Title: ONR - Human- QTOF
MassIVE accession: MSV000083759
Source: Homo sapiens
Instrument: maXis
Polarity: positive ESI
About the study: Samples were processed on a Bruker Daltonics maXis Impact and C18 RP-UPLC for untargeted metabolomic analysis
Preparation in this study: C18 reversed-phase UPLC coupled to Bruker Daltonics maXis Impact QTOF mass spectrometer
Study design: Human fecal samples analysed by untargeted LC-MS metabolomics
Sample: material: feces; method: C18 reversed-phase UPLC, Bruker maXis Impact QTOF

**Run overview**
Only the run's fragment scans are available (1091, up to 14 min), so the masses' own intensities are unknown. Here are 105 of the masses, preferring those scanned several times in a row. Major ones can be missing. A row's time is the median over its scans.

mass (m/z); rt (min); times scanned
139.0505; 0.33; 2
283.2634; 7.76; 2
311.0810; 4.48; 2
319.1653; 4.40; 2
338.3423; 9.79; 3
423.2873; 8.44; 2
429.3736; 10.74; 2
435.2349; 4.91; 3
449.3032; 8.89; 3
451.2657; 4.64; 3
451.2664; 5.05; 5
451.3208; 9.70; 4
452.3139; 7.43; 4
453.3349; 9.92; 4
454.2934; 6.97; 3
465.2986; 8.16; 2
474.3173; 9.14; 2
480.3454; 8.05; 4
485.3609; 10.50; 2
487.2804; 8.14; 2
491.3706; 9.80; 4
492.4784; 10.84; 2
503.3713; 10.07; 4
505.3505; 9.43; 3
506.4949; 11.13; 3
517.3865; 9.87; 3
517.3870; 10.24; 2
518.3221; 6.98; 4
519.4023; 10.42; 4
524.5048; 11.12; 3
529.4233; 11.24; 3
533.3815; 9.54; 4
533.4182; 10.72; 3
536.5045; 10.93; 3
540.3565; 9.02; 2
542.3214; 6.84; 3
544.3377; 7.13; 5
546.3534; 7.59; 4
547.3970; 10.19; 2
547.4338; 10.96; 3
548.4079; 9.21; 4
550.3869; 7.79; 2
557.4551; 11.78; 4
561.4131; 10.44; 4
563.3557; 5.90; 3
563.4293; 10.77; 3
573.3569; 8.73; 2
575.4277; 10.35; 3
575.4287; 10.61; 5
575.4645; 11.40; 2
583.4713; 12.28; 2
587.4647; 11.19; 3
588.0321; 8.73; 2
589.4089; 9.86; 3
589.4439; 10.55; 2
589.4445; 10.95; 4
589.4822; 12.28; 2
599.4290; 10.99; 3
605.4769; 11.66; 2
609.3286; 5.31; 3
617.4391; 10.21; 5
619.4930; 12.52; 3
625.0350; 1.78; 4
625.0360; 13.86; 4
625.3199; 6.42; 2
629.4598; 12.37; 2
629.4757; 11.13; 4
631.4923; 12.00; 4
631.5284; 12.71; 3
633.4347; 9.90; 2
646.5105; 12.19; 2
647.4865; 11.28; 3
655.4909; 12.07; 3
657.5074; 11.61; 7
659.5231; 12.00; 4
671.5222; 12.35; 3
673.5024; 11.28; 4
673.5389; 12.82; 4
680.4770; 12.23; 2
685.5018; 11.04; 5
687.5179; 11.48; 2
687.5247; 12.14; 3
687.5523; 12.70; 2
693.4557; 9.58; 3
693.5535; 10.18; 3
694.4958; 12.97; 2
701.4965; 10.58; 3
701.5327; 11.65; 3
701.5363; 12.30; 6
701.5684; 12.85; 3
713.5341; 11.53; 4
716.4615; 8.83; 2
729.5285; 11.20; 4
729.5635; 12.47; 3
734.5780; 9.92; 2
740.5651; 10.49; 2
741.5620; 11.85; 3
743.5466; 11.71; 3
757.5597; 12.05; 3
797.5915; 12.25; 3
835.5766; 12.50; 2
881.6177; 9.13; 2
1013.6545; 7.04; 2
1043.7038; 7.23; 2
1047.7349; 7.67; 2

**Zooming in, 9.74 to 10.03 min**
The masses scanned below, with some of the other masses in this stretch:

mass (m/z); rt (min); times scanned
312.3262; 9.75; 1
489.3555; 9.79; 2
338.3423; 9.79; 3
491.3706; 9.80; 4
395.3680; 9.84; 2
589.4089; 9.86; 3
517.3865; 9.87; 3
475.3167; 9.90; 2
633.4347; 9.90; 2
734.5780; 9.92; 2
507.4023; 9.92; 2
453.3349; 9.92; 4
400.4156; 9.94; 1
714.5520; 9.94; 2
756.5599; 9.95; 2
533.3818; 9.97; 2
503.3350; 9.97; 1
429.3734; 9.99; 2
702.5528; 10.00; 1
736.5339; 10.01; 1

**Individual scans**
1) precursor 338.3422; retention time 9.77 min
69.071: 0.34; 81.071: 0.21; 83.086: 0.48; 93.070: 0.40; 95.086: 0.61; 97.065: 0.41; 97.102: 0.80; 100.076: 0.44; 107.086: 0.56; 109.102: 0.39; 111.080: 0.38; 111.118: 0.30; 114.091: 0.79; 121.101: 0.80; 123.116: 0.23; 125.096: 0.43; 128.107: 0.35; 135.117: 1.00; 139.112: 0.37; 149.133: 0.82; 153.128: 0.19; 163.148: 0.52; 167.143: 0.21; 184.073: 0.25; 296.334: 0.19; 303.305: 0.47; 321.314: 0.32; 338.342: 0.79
C22H43NO, seen as [M+H]+: FA 22:1 amide.
Assigned peaks: 69.071 C5H9+; 81.071 C6H9+; 83.086 C6H11+; 93.070 C7H9+; 95.086 C7H11+; 97.065 C6H9O+; 97.102 C7H13+; 100.076 C5H10NO+; 107.086 C8H11+; 109.102 C8H13+; 111.080 C7H11O+; 111.118 C8H15+; 114.091 C6H12NO+; 121.101 C9H13+; 123.116 C9H15+; 125.096 C8H13O+; 128.107 C7H14NO+; 135.117 C10H15+; 139.112 C9H15O+ (C13H29N lost); 149.133 C11H17+; 153.128 C10H17O+ (C12H27N lost); 163.148 C12H19+; 167.143 C11H19O+ (C11H25N lost); 303.305 C22H39+ (H2O + NH3 lost); 338.342 C22H44NO+ precursor

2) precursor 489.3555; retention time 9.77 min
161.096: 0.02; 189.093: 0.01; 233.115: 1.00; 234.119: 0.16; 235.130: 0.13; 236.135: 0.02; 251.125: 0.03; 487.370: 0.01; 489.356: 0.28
Likely formula C28H50O5 ([M+Na]+, ion C28H50NaO5+).
Assigned peaks: 233.115 C12H18NaO3+; 489.356 C28H50NaO5+ precursor

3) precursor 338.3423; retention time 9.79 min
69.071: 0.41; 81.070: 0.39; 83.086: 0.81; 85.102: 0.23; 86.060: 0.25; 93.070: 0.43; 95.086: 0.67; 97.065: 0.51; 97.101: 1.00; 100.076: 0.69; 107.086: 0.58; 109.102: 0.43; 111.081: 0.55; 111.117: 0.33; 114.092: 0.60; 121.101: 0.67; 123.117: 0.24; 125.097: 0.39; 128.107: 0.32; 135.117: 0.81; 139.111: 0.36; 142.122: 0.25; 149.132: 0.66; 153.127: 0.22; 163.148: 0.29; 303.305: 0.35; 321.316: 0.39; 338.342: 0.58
Likely formula C22H43NO ([M+H]+, ion C22H44NO+). Class: Fatty Acyls.
Assigned peaks: 69.071 C5H9+; 81.070 C6H9+; 83.086 C6H11+; 85.102 C6H13+; 86.060 C4H8NO+; 93.070 C7H9+; 95.086 C7H11+; 97.065 C6H9O+; 97.101 C7H13+; 100.076 C5H10NO+; 107.086 C8H11+; 109.102 C8H13+; 111.081 C7H11O+; 111.117 C8H15+; 114.092 C6H12NO+; 121.101 C9H13+; 123.117 C9H15+; 125.097 C8H13O+; 128.107 C7H14NO+; 135.117 C10H15+; 139.111 C9H15O+ (C13H29N lost); 142.122 C8H16NO+ (C14H28 lost); 149.132 C11H17+; 153.127 C10H17O+ (C12H27N lost); 163.148 C12H19+; 303.305 C22H39+ (H2O + NH3 lost); 321.316 C22H41O+ (NH3 lost); 338.342 C22H44NO+ precursor

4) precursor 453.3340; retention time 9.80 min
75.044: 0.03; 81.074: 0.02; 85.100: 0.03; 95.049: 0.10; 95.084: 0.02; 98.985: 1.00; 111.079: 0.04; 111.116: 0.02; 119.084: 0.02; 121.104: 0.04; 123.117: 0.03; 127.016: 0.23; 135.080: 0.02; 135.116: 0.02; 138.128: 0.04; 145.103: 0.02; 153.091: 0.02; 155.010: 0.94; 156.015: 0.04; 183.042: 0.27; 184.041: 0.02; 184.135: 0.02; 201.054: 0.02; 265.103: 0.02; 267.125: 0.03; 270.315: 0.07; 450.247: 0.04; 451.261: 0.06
Likely formula C23H49O6P ([M+H]+, ion C23H50O6P+).
Ranked candidates for C23H49O6P [M+H]+: 12% CCCCCCCCCCCCCCCCCCOCC(O)COP(=O)(O)OCC (in silico); 6% CC(C)CCCC(C)CCCC(C)CCCC(C)CCOCC(O)COP(=O)(O)O; 82% not listed
Assigned peaks: 95.049 C6H7O+; 98.985 H4O4P+; 127.016 C2H8O4P+; 155.010 C3H8O5P+; 183.042 C5H12O5P+

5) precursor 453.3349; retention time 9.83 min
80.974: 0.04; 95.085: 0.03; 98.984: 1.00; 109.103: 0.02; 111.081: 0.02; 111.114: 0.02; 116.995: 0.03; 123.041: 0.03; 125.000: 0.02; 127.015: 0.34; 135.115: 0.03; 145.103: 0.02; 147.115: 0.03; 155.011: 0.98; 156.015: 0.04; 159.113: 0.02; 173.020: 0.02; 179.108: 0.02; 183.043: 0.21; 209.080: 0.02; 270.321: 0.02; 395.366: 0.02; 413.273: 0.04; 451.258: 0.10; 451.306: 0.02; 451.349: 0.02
Likely formula C23H49O6P ([M+H]+, ion C23H50O6P+).
Ranked candidates for C23H49O6P [M+H]+: 12% CCCCCCCCCCCCCCCCCCOCC(O)COP(=O)(O)OCC (in silico); 6% CC(C)CCCC(C)CCCC(C)CCCC(C)CCOCC(O)COP(=O)(O)O; 82% not listed
Assigned peaks: 80.974 H2O3P+; 98.984 H4O4P+; 127.015 C2H8O4P+; 155.011 C3H8O5P+; 183.043 C5H12O5P+

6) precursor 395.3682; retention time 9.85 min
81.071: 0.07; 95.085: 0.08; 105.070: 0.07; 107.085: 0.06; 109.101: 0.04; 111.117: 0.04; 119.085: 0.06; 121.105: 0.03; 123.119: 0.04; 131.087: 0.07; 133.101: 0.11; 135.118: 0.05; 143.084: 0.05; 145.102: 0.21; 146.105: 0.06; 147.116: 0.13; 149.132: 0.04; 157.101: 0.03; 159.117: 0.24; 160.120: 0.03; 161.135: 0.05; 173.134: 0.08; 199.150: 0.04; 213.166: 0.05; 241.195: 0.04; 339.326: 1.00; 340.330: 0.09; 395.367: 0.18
Tentative composition C29H47+. This scan alone may not settle the call. Much of the strong signal is not assigned to this ion.

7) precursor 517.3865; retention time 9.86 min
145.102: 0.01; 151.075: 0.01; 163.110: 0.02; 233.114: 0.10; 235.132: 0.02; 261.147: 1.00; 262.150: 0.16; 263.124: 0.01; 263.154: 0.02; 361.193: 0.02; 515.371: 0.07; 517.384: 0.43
Likely formula C30H54O5 ([M+Na]+, ion C30H54NaO5+).
Assigned peaks: 233.114 C12H18NaO3+; 261.147 C14H22NaO3+; 517.384 C30H54NaO5+ precursor

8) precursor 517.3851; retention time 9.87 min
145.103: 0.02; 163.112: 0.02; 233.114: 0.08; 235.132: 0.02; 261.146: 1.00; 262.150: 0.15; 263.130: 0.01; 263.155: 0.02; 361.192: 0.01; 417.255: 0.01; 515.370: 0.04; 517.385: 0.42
Likely formula C30H54O5 ([M+Na]+, ion C30H54NaO5+).
Assigned peaks: 233.114 C12H18NaO3+; 261.146 C14H22NaO3+; 517.385 C30H54NaO5+ precursor

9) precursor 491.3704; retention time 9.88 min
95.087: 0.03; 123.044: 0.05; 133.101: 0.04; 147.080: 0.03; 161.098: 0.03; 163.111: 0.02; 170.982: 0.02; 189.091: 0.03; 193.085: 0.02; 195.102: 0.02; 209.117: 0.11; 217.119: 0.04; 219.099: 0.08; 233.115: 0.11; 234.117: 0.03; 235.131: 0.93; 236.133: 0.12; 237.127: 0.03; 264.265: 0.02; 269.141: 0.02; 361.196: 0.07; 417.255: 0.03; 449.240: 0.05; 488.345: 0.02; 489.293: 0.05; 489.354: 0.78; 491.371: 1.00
Candidate ion formulas, none certain: C28H52NaO5+ 0.09.

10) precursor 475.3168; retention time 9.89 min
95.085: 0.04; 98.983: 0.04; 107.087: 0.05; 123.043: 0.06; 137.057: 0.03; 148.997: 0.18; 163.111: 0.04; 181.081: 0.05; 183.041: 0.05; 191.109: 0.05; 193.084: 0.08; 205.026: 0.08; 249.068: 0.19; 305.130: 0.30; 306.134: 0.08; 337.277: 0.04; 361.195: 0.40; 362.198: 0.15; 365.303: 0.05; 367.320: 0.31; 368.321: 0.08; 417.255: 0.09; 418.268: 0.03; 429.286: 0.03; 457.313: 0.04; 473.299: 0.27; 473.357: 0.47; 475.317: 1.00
Elutes with scan 4, and the two masses fit one molecule, C23H49O6P, as [M+H]+ there and [M+Na]+ here. That would make the ion C23H49NaO6P+.

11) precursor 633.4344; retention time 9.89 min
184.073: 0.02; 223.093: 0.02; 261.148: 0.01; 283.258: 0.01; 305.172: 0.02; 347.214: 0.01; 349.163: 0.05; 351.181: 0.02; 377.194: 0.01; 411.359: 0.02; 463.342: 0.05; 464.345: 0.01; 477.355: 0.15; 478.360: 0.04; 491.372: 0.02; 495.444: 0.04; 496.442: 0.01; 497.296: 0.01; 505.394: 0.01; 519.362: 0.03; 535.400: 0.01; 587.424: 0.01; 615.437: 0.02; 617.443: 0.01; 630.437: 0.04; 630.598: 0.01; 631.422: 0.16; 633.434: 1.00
No annotation.

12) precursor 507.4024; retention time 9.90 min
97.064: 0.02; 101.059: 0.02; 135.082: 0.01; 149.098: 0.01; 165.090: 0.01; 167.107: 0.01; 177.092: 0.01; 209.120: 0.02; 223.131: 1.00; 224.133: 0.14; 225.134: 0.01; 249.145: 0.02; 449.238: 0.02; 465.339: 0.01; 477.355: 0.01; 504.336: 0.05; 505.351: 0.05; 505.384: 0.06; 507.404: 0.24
Likely formula C29H56O5 ([M+Na]+, ion C29H56NaO5+).
Assigned peaks: 223.131 C11H20NaO3+; 507.404 C29H56NaO5+ precursor

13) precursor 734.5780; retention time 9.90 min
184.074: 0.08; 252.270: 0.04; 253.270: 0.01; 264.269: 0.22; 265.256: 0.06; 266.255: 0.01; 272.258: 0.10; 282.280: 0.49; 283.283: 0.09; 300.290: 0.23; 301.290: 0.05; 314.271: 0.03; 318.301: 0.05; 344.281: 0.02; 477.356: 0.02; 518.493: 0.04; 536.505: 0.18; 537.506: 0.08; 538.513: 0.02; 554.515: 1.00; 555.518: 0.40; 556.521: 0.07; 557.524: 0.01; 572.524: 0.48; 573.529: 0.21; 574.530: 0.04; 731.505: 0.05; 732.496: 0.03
Likely formula C40H79NO10 ([M+H]+, ion C40H80NO10+). Class: Sphingolipids.
Assigned peaks: 264.269 C18H34N+; 272.258 C16H34NO2+; 282.280 C18H36NO+; 300.290 C18H38NO2+; 318.301 C18H40NO3+; 536.505 C34H66NO3+ (C6H14O7 lost); 554.515 C34H68NO4+ (C6H12O6 lost); 572.524 C34H70NO5+ (C6H10O5 lost)

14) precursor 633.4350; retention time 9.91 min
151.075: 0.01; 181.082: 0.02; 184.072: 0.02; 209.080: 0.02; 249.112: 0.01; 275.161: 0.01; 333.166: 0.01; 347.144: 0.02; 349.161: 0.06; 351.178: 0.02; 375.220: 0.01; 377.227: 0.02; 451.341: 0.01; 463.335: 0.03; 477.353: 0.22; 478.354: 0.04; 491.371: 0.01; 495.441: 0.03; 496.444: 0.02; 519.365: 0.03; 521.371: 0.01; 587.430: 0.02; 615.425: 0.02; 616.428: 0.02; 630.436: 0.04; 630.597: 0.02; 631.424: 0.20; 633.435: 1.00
Losses from the precursor: CH2O2 to 587.430.

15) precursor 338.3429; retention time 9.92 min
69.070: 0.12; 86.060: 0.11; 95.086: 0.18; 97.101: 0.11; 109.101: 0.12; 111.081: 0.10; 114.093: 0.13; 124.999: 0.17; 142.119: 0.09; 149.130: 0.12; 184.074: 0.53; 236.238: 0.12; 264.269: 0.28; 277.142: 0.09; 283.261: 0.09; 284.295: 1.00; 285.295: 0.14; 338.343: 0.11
By mass alone: 111.081 C7H11O+, 109.101 C8H13+, 95.086 C7H11+, 86.060 C4H8NO+, 69.070 C5H9+.

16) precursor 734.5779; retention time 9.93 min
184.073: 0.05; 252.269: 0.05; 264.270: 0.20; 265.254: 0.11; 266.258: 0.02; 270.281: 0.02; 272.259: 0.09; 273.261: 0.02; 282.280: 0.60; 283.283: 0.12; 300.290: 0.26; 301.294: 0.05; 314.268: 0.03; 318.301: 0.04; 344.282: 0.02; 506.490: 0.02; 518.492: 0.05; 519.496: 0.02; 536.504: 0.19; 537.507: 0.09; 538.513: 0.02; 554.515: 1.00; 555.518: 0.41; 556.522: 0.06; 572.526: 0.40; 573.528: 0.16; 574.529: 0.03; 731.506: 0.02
Likely formula C40H79NO10 ([M+H]+, ion C40H80NO10+).
Assigned peaks: 252.269 C17H34N+; 264.270 C18H34N+; 265.254 C18H33O+; 272.259 C16H34NO2+; 282.280 C18H36NO+; 300.290 C18H38NO2+; 318.301 C18H40NO3+; 536.504 C34H66NO3+ (C6H14O7 lost); 554.515 C34H68NO4+ (C6H12O6 lost); 572.526 C34H70NO5+ (C6H10O5 lost)

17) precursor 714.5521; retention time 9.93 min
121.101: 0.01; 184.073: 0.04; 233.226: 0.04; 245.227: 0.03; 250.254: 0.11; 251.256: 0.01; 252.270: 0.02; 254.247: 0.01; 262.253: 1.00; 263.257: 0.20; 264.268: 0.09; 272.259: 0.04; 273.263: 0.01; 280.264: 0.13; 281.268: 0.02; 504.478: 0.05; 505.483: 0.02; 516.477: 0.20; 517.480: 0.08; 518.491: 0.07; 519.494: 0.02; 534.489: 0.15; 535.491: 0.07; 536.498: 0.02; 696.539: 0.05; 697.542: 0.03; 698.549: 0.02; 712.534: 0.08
A weak lead: HexCer 34:2;O3, C40H75NO9, [M+H]+.
Assigned peaks: 233.226 C17H29+; 250.254 C17H32N+; 262.253 C18H32N+; 272.259 C16H34NO2+; 280.264 C18H34NO+; 504.478 C33H62NO2+; 516.477 C34H62NO2+ (C6H14O7 lost); 534.489 C34H64NO3+ (C6H12O6 lost)

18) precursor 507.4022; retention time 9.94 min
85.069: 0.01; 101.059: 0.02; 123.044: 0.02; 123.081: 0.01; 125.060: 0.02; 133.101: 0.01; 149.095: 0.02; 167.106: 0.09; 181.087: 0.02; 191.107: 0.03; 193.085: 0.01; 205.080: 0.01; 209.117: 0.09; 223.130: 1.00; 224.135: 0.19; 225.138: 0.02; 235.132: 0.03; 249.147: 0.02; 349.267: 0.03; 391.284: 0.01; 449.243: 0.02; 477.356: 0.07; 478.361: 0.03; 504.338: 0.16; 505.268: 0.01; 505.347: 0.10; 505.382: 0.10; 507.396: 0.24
Likely formula C29H56O5 ([M+Na]+, ion C29H56NaO5+).
Assigned peaks: 167.106 C10H15O2+; 223.130 C11H20NaO3+; 477.356 C27H50NaO5+ (C2H6 lost)

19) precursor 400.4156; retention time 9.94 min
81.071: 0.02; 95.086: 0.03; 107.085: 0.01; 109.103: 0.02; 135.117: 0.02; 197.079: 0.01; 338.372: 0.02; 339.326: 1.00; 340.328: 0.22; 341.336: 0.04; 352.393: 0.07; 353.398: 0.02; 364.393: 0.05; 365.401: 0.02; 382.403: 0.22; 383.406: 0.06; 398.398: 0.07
Candidate ion formulas, none certain: C25H54NO2+ 0.31.

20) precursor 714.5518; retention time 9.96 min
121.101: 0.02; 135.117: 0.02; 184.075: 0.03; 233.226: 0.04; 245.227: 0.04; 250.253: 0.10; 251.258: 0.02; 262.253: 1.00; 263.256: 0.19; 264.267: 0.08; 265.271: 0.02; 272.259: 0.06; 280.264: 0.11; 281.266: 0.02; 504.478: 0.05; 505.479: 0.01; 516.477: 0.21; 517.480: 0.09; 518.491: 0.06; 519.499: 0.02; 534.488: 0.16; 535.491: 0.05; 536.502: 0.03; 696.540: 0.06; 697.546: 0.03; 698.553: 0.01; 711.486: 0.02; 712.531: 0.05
A weak lead: HexCer 34:2;O3, C40H75NO9, [M+H]+.
Assigned peaks: 233.226 C17H29+; 245.227 C18H29+; 250.253 C17H32N+; 262.253 C18H32N+; 272.259 C16H34NO2+; 280.264 C18H34NO+; 504.478 C33H62NO2+; 516.477 C34H62NO2+ (C6H14O7 lost); 534.488 C34H64NO3+ (C6H12O6 lost); 696.540 C40H74NO8+ (H2O lost)

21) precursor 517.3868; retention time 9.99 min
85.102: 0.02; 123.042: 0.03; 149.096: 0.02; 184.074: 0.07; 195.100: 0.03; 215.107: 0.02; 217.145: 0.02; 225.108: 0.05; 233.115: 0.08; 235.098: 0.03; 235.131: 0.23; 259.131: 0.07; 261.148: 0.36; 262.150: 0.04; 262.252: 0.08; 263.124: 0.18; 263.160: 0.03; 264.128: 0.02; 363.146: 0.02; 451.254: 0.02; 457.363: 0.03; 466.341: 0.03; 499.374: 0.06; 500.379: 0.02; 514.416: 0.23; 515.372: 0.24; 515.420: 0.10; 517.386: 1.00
Composition C30H54NaO5+; not identified further. This scan alone may not settle the call.

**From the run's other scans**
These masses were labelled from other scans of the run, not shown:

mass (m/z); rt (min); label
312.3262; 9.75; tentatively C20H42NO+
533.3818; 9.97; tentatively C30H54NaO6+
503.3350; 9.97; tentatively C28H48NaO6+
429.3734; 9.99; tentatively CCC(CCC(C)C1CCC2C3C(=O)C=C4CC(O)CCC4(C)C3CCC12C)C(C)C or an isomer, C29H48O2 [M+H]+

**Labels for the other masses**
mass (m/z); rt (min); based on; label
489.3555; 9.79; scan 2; probably C28H50O5 [M+Na]+
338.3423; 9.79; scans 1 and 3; putatively FA 22:1 amide, C22H43NO [M+H]+, usually a lab contaminant
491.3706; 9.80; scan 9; unknown
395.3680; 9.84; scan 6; tentatively C29H47+ (the spectrum may be mixed)
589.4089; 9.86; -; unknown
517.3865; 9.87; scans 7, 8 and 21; probably C30H54O5 [M+Na]+
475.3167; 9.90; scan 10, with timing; probably [M+Na]+ of the molecule that gives 453.3349 (C23H49O6P)
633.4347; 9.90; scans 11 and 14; unknown
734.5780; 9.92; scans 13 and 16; probably C40H79NO10 [M+H]+
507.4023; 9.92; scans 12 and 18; probably C29H56O5 [M+Na]+
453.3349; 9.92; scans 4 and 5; probably C23H49O6P [M+H]+
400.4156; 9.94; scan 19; unknown
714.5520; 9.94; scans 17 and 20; tentatively HexCer 34:2;O3, C40H75NO9 [M+H]+
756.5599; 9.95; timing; probably [M+Na]+ of the molecule that gives 734.5780 (C40H79NO10)
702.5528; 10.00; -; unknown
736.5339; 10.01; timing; probably [M+Na]+ of the molecule that gives 714.5520 (tentatively HexCer 34:2;O3)

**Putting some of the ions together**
- At 9.92 min, 2 masses probably come from one molecule, C40H79NO10: 734.5780 [M+H]+ and 756.5599 [M+Na]+.
- At 9.92 min, 2 masses probably come from one molecule, C23H49O6P: 453.3349 [M+H]+ and 475.3167 [M+Na]+.
- At 9.94 min, 2 masses probably come from one molecule, tentatively HexCer 34:2;O3 (C40H75NO9): 714.5520 [M+H]+ and 736.5339 [M+Na]+.